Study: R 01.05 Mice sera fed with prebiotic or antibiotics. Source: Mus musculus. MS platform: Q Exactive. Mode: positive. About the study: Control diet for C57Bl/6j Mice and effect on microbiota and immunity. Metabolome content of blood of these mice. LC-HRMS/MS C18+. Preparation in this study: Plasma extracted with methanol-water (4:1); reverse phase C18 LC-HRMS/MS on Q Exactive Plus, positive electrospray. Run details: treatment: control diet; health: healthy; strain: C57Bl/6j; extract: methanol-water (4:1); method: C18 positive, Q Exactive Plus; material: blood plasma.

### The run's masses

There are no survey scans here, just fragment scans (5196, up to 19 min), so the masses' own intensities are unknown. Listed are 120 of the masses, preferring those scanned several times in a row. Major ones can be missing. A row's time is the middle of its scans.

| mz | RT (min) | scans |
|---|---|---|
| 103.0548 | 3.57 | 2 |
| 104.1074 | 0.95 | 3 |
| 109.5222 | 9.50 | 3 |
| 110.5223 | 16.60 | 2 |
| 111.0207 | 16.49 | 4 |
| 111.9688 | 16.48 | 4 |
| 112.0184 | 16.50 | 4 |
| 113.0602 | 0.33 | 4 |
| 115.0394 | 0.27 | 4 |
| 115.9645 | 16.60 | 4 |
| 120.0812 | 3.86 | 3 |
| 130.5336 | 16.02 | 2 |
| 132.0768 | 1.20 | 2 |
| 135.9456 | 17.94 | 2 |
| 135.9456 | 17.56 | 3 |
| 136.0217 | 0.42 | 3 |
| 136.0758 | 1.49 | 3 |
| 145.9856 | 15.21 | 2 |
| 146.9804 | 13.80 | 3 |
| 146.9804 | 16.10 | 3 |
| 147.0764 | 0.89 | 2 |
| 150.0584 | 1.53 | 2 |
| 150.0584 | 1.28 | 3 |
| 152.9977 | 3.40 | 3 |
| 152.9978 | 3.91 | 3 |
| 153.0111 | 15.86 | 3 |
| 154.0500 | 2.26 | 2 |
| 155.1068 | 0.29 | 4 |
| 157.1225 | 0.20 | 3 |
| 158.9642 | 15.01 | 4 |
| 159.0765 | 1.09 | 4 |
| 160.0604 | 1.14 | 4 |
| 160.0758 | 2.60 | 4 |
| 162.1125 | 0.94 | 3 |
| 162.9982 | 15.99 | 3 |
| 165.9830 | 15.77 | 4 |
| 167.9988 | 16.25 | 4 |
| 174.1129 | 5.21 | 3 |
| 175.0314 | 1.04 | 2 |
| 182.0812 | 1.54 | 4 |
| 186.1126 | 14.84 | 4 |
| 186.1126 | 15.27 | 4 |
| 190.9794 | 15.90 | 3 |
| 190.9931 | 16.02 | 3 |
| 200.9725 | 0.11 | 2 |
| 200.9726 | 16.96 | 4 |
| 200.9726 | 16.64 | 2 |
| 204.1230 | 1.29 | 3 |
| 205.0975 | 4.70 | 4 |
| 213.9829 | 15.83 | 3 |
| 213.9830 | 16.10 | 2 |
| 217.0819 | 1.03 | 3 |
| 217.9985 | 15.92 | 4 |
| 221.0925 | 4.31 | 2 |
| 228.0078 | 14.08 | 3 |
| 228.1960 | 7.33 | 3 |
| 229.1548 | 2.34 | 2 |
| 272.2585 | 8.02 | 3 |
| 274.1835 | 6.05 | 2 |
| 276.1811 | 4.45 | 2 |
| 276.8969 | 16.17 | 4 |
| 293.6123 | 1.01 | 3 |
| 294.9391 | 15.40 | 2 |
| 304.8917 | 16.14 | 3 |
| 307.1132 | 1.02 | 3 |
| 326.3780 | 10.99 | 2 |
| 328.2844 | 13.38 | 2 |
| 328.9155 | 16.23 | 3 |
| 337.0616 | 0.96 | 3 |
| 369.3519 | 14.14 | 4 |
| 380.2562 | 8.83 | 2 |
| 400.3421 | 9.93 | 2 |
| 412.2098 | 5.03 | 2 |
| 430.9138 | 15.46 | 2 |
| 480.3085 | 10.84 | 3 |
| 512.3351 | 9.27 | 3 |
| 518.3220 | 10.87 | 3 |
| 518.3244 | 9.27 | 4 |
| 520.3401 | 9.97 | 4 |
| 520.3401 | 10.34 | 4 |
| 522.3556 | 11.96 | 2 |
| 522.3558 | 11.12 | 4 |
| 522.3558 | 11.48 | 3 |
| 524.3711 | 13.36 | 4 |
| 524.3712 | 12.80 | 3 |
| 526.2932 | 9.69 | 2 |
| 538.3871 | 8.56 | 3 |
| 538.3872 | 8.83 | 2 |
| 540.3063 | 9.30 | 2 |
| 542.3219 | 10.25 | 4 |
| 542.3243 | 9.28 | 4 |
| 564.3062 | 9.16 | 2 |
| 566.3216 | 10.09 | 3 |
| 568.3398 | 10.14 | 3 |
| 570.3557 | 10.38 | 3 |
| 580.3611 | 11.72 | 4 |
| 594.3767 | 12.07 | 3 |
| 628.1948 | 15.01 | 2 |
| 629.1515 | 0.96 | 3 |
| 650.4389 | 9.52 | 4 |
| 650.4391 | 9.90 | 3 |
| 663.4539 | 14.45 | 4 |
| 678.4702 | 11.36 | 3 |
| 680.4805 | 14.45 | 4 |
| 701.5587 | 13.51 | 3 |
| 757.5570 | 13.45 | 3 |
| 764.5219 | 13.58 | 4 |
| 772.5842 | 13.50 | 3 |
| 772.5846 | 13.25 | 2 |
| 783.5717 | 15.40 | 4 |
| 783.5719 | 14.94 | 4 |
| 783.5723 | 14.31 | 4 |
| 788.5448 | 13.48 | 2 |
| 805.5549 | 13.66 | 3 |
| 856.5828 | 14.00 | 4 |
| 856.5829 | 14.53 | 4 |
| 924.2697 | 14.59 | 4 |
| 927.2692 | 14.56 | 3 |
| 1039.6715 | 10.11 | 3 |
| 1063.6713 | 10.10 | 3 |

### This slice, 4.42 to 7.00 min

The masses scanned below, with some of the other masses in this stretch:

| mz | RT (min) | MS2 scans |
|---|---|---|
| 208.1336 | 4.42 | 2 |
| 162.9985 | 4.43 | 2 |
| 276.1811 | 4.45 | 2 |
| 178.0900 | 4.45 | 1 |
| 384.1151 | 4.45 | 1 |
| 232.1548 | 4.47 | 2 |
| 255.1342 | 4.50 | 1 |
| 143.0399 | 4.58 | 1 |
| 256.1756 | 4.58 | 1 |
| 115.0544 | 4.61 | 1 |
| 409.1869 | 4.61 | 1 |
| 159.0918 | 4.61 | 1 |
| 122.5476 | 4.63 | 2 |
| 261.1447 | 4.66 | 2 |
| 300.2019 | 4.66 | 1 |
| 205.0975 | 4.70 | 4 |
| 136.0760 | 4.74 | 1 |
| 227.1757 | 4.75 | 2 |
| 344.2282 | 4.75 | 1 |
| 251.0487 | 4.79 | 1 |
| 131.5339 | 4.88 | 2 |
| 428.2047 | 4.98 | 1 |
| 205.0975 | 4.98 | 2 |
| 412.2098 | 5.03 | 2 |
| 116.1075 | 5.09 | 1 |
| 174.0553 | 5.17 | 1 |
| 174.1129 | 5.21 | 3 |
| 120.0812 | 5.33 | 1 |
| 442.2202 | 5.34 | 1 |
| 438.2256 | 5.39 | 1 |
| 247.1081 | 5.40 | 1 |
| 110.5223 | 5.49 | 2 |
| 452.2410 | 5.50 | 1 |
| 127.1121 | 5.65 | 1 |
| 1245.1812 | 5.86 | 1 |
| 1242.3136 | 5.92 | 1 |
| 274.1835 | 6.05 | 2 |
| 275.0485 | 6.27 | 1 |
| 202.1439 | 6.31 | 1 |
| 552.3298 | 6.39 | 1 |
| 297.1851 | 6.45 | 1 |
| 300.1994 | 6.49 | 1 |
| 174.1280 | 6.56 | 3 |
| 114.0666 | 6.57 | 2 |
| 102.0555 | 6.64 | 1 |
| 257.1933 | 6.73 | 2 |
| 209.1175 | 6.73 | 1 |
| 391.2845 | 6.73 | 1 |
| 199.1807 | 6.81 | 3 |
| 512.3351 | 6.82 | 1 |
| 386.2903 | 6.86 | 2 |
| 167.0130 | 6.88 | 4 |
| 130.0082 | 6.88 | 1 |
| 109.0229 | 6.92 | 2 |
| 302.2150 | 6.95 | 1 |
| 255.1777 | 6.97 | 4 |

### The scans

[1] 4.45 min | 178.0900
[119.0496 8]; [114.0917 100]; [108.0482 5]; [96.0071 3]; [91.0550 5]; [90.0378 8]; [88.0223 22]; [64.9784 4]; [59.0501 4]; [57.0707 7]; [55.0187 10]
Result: Ion formula probably C7H16NO2S+. This spectrum alone may not be enough to confirm it.
Annotated peaks: 114.0917: C6H12NO+ (loss of CH4OS) | 108.0482: C3H10NOS+ (loss of C4H6O) | 91.0550: C7H7+ | 90.0378: C3H8NS+ (loss of C4H8O2) | 88.0223: C3H6NS+ (loss of C4H10O2) | 57.0707: C4H9+ | 55.0187: C3H3O+

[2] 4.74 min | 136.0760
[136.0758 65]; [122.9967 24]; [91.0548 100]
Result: Composition C8H10NO+; not identified further. This scan alone may not settle the call.
Annotated peaks: 136.0758: precursor | 91.0548: C7H7+ (loss of CH3NO)

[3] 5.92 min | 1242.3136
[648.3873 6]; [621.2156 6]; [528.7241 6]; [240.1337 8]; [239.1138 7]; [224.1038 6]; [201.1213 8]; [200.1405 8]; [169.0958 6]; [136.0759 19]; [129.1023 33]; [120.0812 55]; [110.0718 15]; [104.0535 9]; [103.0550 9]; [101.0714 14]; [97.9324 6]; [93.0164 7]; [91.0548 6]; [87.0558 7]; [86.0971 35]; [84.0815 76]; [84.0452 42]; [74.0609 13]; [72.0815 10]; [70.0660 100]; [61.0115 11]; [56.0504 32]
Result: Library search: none. No formula scored well. Small ions: 120.0812 C8H10N+, 110.0718 C5H8N3+, 103.0550 C8H7+, 101.0714 C4H9N2O+, 91.0548 C7H7+, 87.0558 C3H7N2O+, 86.0971 C5H12N+, 84.0815 C5H10N+, 84.0452 C4H6NO+, 74.0609 C3H8NO+, 72.0815 C4H10N+, 70.0660 C4H8N+, 56.0504 C3H6N+. Possible markers: 120.0812 (phenylalanine immonium), 86.0971 (leucine or isoleucine immonium), 84.0815 (lysine or pipecolate immonium).

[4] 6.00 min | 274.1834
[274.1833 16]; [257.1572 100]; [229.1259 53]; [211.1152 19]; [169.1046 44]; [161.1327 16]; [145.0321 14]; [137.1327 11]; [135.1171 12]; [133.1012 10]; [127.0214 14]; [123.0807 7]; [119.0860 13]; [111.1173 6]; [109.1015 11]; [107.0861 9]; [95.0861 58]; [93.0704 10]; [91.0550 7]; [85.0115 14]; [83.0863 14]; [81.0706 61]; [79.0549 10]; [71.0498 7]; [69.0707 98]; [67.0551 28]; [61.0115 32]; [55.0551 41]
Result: Composition C14H28NO2S+; not identified further.
Annotated peaks: 274.1833: precursor | 229.1259: C12H21O2S+ (loss of C2H7N) | 211.1152: C12H19OS+ | 169.1046: C10H17S+ | 161.1327: C12H17+ | 145.0321: C6H9O2S+ | 137.1327: C10H17+ | 135.1171: C10H15+ | 133.1012: C10H13+ | 127.0214: C6H7OS+ | 123.0807: C8H11O+ | 119.0860: C9H11+ | 111.1173: C8H15+ | 109.1015: C8H13+ | 107.0861: C8H11+ | 95.0861: C7H11+ | 93.0704: C7H9+ | 91.0550: C7H7+ | 85.0115: C4H5S+ | 83.0863: C6H11+ | 81.0706: C6H9+ | 79.0549: C6H7+ | 71.0498: C4H7O+ | 69.0707: C5H9+ | 67.0551: C5H7+ | 61.0115: C2H5S+ | 55.0551: C4H7+

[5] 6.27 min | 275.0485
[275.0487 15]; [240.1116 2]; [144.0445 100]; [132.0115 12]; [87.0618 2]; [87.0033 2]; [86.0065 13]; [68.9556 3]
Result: Ion C13H11N2O3S+, likely [M+H]+ of C13H10N2O3S; structure open.
Ranked candidates for C13H10N2O3S [M+H]+: Indolokine A4, O=C(C1=NC(C(=O)O)CS1)c1c[nH]c2ccccc12: 0.49 | not listed: 0.51
Annotated peaks: 275.0487: precursor | 144.0445: C9H6NO+ | 132.0115: C4H6NO2S+ | 86.0065: C3H4NS+

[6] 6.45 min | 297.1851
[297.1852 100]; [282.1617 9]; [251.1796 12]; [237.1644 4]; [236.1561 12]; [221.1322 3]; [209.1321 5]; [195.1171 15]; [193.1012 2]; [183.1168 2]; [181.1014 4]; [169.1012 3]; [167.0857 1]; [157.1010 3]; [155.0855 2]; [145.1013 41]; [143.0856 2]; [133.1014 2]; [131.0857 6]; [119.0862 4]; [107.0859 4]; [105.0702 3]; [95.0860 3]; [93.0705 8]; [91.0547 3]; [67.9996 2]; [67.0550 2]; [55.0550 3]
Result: Composition C20H25O2+; not identified further. Class: Prenol lipids.
Annotated peaks: 297.1852: precursor | 282.1617: C19H22O2+• | 237.1644: C18H21+ (loss of C2H4O2) | 195.1171: C15H15+ | 193.1012: C15H13+ | 183.1168: C14H15+ | 181.1014: C14H13+ | 169.1012: C13H13+ | 157.1010: C12H13+ | 155.0855: C12H11+ | 145.1013: C11H13+ | 143.0856: C11H11+ | 133.1014: C10H13+ | 131.0857: C10H11+ | 119.0862: C9H11+ | 107.0859: C8H11+ | 105.0702: C8H9+ | 95.0860: C7H11+ | 93.0705: C7H9+ | 91.0547: C7H7+ | 67.0550: C5H7+ | 55.0550: C4H7+

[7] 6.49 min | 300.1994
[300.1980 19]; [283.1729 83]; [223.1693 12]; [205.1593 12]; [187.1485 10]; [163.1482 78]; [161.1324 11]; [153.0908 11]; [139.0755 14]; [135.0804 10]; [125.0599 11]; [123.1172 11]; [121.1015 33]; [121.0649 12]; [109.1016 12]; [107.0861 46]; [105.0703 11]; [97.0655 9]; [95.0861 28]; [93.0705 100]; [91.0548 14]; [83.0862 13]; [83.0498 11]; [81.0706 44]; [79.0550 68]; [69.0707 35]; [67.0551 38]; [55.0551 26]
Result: Composition C16H30NO2S+; not identified further.
Annotated peaks: 300.1980: precursor | 205.1593: C14H21O+ | 187.1485: C14H19+ | 163.1482: C12H19+ | 161.1324: C12H17+ | 153.0908: C9H13O2+ | 139.0755: C8H11O2+ | 135.0804: C9H11O+ | 125.0599: C7H9O2+ | 123.1172: C9H15+ | 121.1015: C9H13+ | 121.0649: C8H9O+ | 109.1016: C8H13+ | 107.0861: C8H11+ | 105.0703: C8H9+ | 97.0655: C6H9O+ | 95.0861: C7H11+ | 93.0705: C7H9+ | 91.0548: C7H7+ | 83.0862: C6H11+ | 83.0498: C5H7O+ | 81.0706: C6H9+ | 79.0550: C6H7+ | 69.0707: C5H9+ | 67.0551: C5H7+ | 55.0551: C4H7+

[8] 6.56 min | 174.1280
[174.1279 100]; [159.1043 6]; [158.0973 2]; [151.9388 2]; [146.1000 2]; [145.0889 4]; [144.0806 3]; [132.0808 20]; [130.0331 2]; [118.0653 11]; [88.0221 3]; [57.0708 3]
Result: [M+H]+ of C12H15N; probably 2,2,4-Trimethyl-1,2-dihydroquinoline, CC1=CC(C)(C)Nc2ccccc21 or a near isomer. Class: Quinolines and derivatives.
Ranked candidates for C12H15N [M+H]+: 2,2,4-Trimethyl-1,2-dihydroquinoline, CC1=CC(C)(C)Nc2ccccc21: 0.46 | not listed: 0.54
Annotated peaks: 174.1279: precursor | 159.1043: C11H13N+• | 158.0973: C11H12N+ (loss of CH4) | 145.0889: C10H11N+• | 144.0806: C10H10N+ (loss of C2H6) | 132.0808: C9H10N+ (loss of C3H6) | 118.0653: C8H8N+ (loss of C4H8) | 57.0708: C4H9+

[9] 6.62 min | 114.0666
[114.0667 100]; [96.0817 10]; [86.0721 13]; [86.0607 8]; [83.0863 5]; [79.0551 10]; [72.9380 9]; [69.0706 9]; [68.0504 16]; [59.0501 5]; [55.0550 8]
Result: Composition C4H8N3O+; not identified further.

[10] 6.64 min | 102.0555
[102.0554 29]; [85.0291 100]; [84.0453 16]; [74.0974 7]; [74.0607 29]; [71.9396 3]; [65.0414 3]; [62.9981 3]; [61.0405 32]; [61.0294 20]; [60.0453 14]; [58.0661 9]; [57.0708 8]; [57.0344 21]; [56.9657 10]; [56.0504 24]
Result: Ion C4H8NO2+, likely [M+H]+ of C4H7NO2; structure open.
Ranked candidates for C4H7NO2 [M+H]+: Acetoacetamide, CC(=O)CC(N)=O: 0.27 | not listed: 0.73
Annotated peaks: 102.0554: precursor | 85.0291: C4H5O2+ (loss of NH3) | 84.0453: C4H6NO+ (loss of H2O) | 74.0607: C3H8NO+ (loss of CO) | 61.0294: C2H5O2+ (loss of C2H3N) | 60.0453: C2H6NO+ (loss of C2H2O) | 58.0661: C3H8N+ (loss of CO2) | 57.0344: C3H5O+ (loss of CH3NO) | 56.0504: C3H6N+ (loss of CH2O2)

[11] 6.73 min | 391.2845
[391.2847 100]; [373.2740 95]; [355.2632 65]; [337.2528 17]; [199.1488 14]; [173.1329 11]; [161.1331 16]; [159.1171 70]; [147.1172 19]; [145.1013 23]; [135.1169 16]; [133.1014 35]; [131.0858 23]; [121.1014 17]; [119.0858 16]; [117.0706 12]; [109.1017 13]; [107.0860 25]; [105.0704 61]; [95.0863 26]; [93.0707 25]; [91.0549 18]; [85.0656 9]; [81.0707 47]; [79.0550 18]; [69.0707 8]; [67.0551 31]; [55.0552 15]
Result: Ion C24H39O4+, likely [M+H]+ of C24H38O4; structure open. Class: Steroids and steroid derivatives.
Ranked candidates for C24H38O4 [M+H]+: CC(CCC(=O)O)C1CCC2C3CC(=O)C4CC(O)CCC4(C)C3CCC12C: 0.09 | 3beta,7beta-Dihydroxychol-5-en-24-oic Acid, CC(CCC(=O)O)C1CCC2C3C(O)C=C4CC(O)CCC4(C)C3CCC12C: 0.05 | not listed: 0.86
Annotated peaks: 391.2847: precursor | 199.1488: C15H19+ | 173.1329: C13H17+ | 161.1331: C12H17+ | 159.1171: C12H15+ | 147.1172: C11H15+ | 145.1013: C11H13+ | 135.1169: C10H15+ | 133.1014: C10H13+ | 131.0858: C10H11+ | 121.1014: C9H13+ | 119.0858: C9H11+ | 117.0706: C9H9+ | 109.1017: C8H13+ | 107.0860: C8H11+ | 105.0704: C8H9+ | 95.0863: C7H11+ | 93.0707: C7H9+ | 91.0549: C7H7+ | 85.0656: C5H9O+ | 81.0707: C6H9+ | 79.0550: C6H7+ | 69.0707: C5H9+ | 67.0551: C5H7+ | 55.0552: C4H7+

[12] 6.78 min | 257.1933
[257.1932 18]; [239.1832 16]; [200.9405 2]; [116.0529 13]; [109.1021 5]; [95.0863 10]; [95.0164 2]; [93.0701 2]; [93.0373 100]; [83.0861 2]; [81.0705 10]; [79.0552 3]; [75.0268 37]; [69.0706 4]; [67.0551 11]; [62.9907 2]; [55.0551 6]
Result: Probably not a sample metabolite as such: aluminium adduct ion, AlC13H28NO2+.

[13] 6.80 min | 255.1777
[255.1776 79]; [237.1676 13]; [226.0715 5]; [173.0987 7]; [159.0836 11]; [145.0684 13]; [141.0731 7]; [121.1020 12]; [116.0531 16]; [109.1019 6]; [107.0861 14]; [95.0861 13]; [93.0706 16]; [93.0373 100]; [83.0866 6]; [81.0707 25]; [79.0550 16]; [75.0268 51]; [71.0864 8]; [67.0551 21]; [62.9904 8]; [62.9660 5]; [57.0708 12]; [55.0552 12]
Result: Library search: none. Ranked ion formulas (unconfirmed): C15H27OS+ 0.70. Under C15H27OS+: fragment formulas: 237.1676 C15H25S+, 145.0684 C7H13OS+, 141.0731 C8H13S+, 121.1020 C9H13+, 109.1019 C8H13+, 107.0861 C8H11+, 95.0861 C7H11+, 93.0706 C7H9+, 93.0373 C3H9OS+, 83.0866 C6H11+, 81.0707 C6H9+, 79.0550 C6H7+, 75.0268 C3H7S+, 71.0864 C5H11+, 67.0551 C5H7+, 62.9904 CH3OS+, 57.0708 C4H9+, 55.0552 C4H7+. Mass differences fit H2O to 237.1676.

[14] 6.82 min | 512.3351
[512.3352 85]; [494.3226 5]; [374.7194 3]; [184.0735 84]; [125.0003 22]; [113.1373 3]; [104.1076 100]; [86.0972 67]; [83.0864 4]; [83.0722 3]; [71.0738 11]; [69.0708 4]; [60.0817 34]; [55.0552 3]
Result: A weak lead: LPC 16:0;O, C24H50NO8P, [M+H]+.
Annotated peaks: 512.3352: precursor | 184.0735: C5H15NO4P+ | 125.0003: C2H6O4P+ | 104.1076: C5H14NO+ | 86.0972: C5H12N+ | 83.0864: C6H11+ | 69.0708: C5H9+ | 60.0817: C3H10N+

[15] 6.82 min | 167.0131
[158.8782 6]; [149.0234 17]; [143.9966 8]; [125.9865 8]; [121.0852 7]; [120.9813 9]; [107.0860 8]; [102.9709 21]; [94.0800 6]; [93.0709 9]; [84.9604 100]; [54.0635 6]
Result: Reads as inorganic or metal-containing ion. This scan alone may not settle the call.

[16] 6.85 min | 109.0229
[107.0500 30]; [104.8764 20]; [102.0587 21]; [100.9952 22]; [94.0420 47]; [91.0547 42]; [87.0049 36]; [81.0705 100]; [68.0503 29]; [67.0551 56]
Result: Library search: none. No formula scored well.

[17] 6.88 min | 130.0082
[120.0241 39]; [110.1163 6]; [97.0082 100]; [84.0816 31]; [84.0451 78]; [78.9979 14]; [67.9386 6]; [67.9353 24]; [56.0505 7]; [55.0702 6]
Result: Probably not a sample metabolite as such: aluminium adduct ion, AlC3H5NO3+.

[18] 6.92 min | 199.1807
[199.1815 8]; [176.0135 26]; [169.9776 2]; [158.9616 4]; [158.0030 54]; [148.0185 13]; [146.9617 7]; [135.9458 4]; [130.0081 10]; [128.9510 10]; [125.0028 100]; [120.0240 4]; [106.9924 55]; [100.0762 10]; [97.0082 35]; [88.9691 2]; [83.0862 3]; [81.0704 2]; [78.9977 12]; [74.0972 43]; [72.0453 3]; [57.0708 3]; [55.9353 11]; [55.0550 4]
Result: Ion formula probably C11H23N2O+. This scan alone may not settle the call. Some main peaks are unassigned, so the spectrum may be mixed.

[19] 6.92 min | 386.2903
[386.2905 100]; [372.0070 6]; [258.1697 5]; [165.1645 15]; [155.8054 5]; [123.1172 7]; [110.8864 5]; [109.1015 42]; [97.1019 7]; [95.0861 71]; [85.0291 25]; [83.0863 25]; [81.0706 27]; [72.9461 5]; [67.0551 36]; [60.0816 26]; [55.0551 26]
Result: Composition C21H40NO5+; not identified further.
Annotated peaks: 386.2905: precursor | 165.1645: C12H21+ | 123.1172: C9H15+ | 109.1015: C8H13+ | 97.1019: C7H13+ | 95.0861: C7H11+ | 85.0291: C4H5O2+ | 83.0863: C6H11+ | 81.0706: C6H9+ | 67.0551: C5H7+ | 60.0816: C3H10N+ | 55.0551: C4H7+

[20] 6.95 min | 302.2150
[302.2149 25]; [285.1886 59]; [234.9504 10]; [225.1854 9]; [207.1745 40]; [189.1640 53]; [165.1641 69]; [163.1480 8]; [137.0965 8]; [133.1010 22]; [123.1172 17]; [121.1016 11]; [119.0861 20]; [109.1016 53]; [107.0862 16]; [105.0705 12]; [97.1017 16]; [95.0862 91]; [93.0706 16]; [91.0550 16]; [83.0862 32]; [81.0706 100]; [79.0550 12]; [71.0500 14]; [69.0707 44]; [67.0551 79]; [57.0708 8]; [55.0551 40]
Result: Ion formula probably C16H32NO2S+.
Annotated peaks: 302.2149: precursor | 285.1886: C16H29O2S+ (loss of NH3) | 225.1854: C14H25O2+ (loss of C2H7NS) | 207.1745: C14H23O+ | 189.1640: C14H21+ | 165.1641: C12H21+ | 163.1480: C12H19+ | 137.0965: C9H13O+ | 133.1010: C10H13+ | 123.1172: C9H15+ | 121.1016: C9H13+ | 119.0861: C9H11+ | 109.1016: C8H13+ | 107.0862: C8H11+ | 105.0705: C8H9+ | 97.1017: C7H13+ | 95.0862: C7H11+ | 93.0706: C7H9+ | 91.0550: C7H7+ | 83.0862: C6H11+ | 81.0706: C6H9+ | 79.0550: C6H7+ | 71.0500: C4H7O+ | 69.0707: C5H9+ | 67.0551: C5H7+ | 57.0708: C4H9+ | 55.0551: C4H7+

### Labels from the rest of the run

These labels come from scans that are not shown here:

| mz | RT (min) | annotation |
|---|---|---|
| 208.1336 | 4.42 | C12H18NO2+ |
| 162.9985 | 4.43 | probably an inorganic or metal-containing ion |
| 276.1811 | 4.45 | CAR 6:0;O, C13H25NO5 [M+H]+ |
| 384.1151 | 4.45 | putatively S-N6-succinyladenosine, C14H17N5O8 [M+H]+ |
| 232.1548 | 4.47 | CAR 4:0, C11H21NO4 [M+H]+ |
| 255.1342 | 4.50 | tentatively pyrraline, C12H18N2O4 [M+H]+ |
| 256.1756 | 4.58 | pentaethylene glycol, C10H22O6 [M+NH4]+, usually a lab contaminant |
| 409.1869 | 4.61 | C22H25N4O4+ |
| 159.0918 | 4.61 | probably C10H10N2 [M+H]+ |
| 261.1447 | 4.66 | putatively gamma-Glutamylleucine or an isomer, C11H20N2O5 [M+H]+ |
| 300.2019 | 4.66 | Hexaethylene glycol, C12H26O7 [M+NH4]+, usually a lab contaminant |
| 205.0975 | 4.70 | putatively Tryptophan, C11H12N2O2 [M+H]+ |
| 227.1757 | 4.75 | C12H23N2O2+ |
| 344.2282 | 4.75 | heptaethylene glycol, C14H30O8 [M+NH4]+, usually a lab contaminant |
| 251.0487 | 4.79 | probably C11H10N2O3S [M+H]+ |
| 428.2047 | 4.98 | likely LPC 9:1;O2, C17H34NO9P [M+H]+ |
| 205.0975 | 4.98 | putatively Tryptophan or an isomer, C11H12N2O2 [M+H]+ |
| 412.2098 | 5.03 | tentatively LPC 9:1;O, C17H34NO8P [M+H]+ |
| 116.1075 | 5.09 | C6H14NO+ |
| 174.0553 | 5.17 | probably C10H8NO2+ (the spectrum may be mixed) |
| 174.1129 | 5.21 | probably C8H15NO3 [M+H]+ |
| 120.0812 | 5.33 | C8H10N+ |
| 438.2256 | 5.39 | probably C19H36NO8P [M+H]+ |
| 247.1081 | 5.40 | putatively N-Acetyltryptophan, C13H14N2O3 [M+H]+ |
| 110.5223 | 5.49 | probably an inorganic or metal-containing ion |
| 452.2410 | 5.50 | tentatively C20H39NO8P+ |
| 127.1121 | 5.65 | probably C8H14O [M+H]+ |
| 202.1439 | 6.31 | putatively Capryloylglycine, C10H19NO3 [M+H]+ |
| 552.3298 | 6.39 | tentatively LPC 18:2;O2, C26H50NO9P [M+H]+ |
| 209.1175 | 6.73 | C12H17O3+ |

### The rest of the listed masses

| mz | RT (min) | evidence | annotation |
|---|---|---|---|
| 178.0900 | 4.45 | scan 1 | tentatively C7H16NO2S+ |
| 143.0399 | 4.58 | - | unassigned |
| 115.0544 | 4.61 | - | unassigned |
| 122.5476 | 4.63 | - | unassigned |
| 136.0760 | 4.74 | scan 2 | probably C8H10NO+ |
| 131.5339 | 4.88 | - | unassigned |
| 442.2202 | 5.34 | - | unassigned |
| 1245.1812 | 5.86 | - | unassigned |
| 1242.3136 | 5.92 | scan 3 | unassigned |
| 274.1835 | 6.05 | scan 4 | C14H28NO2S+ |
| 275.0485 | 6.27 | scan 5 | probably C13H10N2O3S [M+H]+ |
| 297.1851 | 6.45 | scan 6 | C20H25O2+ |
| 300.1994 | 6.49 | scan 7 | C16H30NO2S+ |
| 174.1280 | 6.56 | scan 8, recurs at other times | likely 2,2,4-Trimethyl-1,2-dihydroquinoline or an isomer, C12H15N [M+H]+, usually a lab contaminant (perhaps background, or a peak's tail) |
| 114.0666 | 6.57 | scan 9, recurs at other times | probably C4H8N3O+ (perhaps background, or a peak's tail) |
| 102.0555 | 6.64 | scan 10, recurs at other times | probably C4H7NO2 [M+H]+ (perhaps background, or a peak's tail) |
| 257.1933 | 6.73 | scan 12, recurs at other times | probably an aluminium adduct ion (perhaps background, or a peak's tail) |
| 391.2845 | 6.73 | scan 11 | probably C24H38O4 [M+H]+ |
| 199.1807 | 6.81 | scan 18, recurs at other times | tentatively C11H23N2O+ (the spectrum may be mixed) (perhaps background, or a peak's tail) |
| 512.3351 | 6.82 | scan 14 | tentatively LPC 16:0;O, C24H50NO8P [M+H]+ |
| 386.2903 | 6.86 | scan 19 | C21H40NO5+ |
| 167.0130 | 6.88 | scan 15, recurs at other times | probably an inorganic or metal-containing ion (perhaps background, or a peak's tail) |
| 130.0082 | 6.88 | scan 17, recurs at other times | probably an aluminium adduct ion (perhaps background, or a peak's tail) |
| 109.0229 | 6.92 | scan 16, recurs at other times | unassigned (perhaps background, or a peak's tail) |
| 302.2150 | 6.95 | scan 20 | tentatively C16H32NO2S+ |
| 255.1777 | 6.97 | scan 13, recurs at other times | unassigned (perhaps background, or a peak's tail) |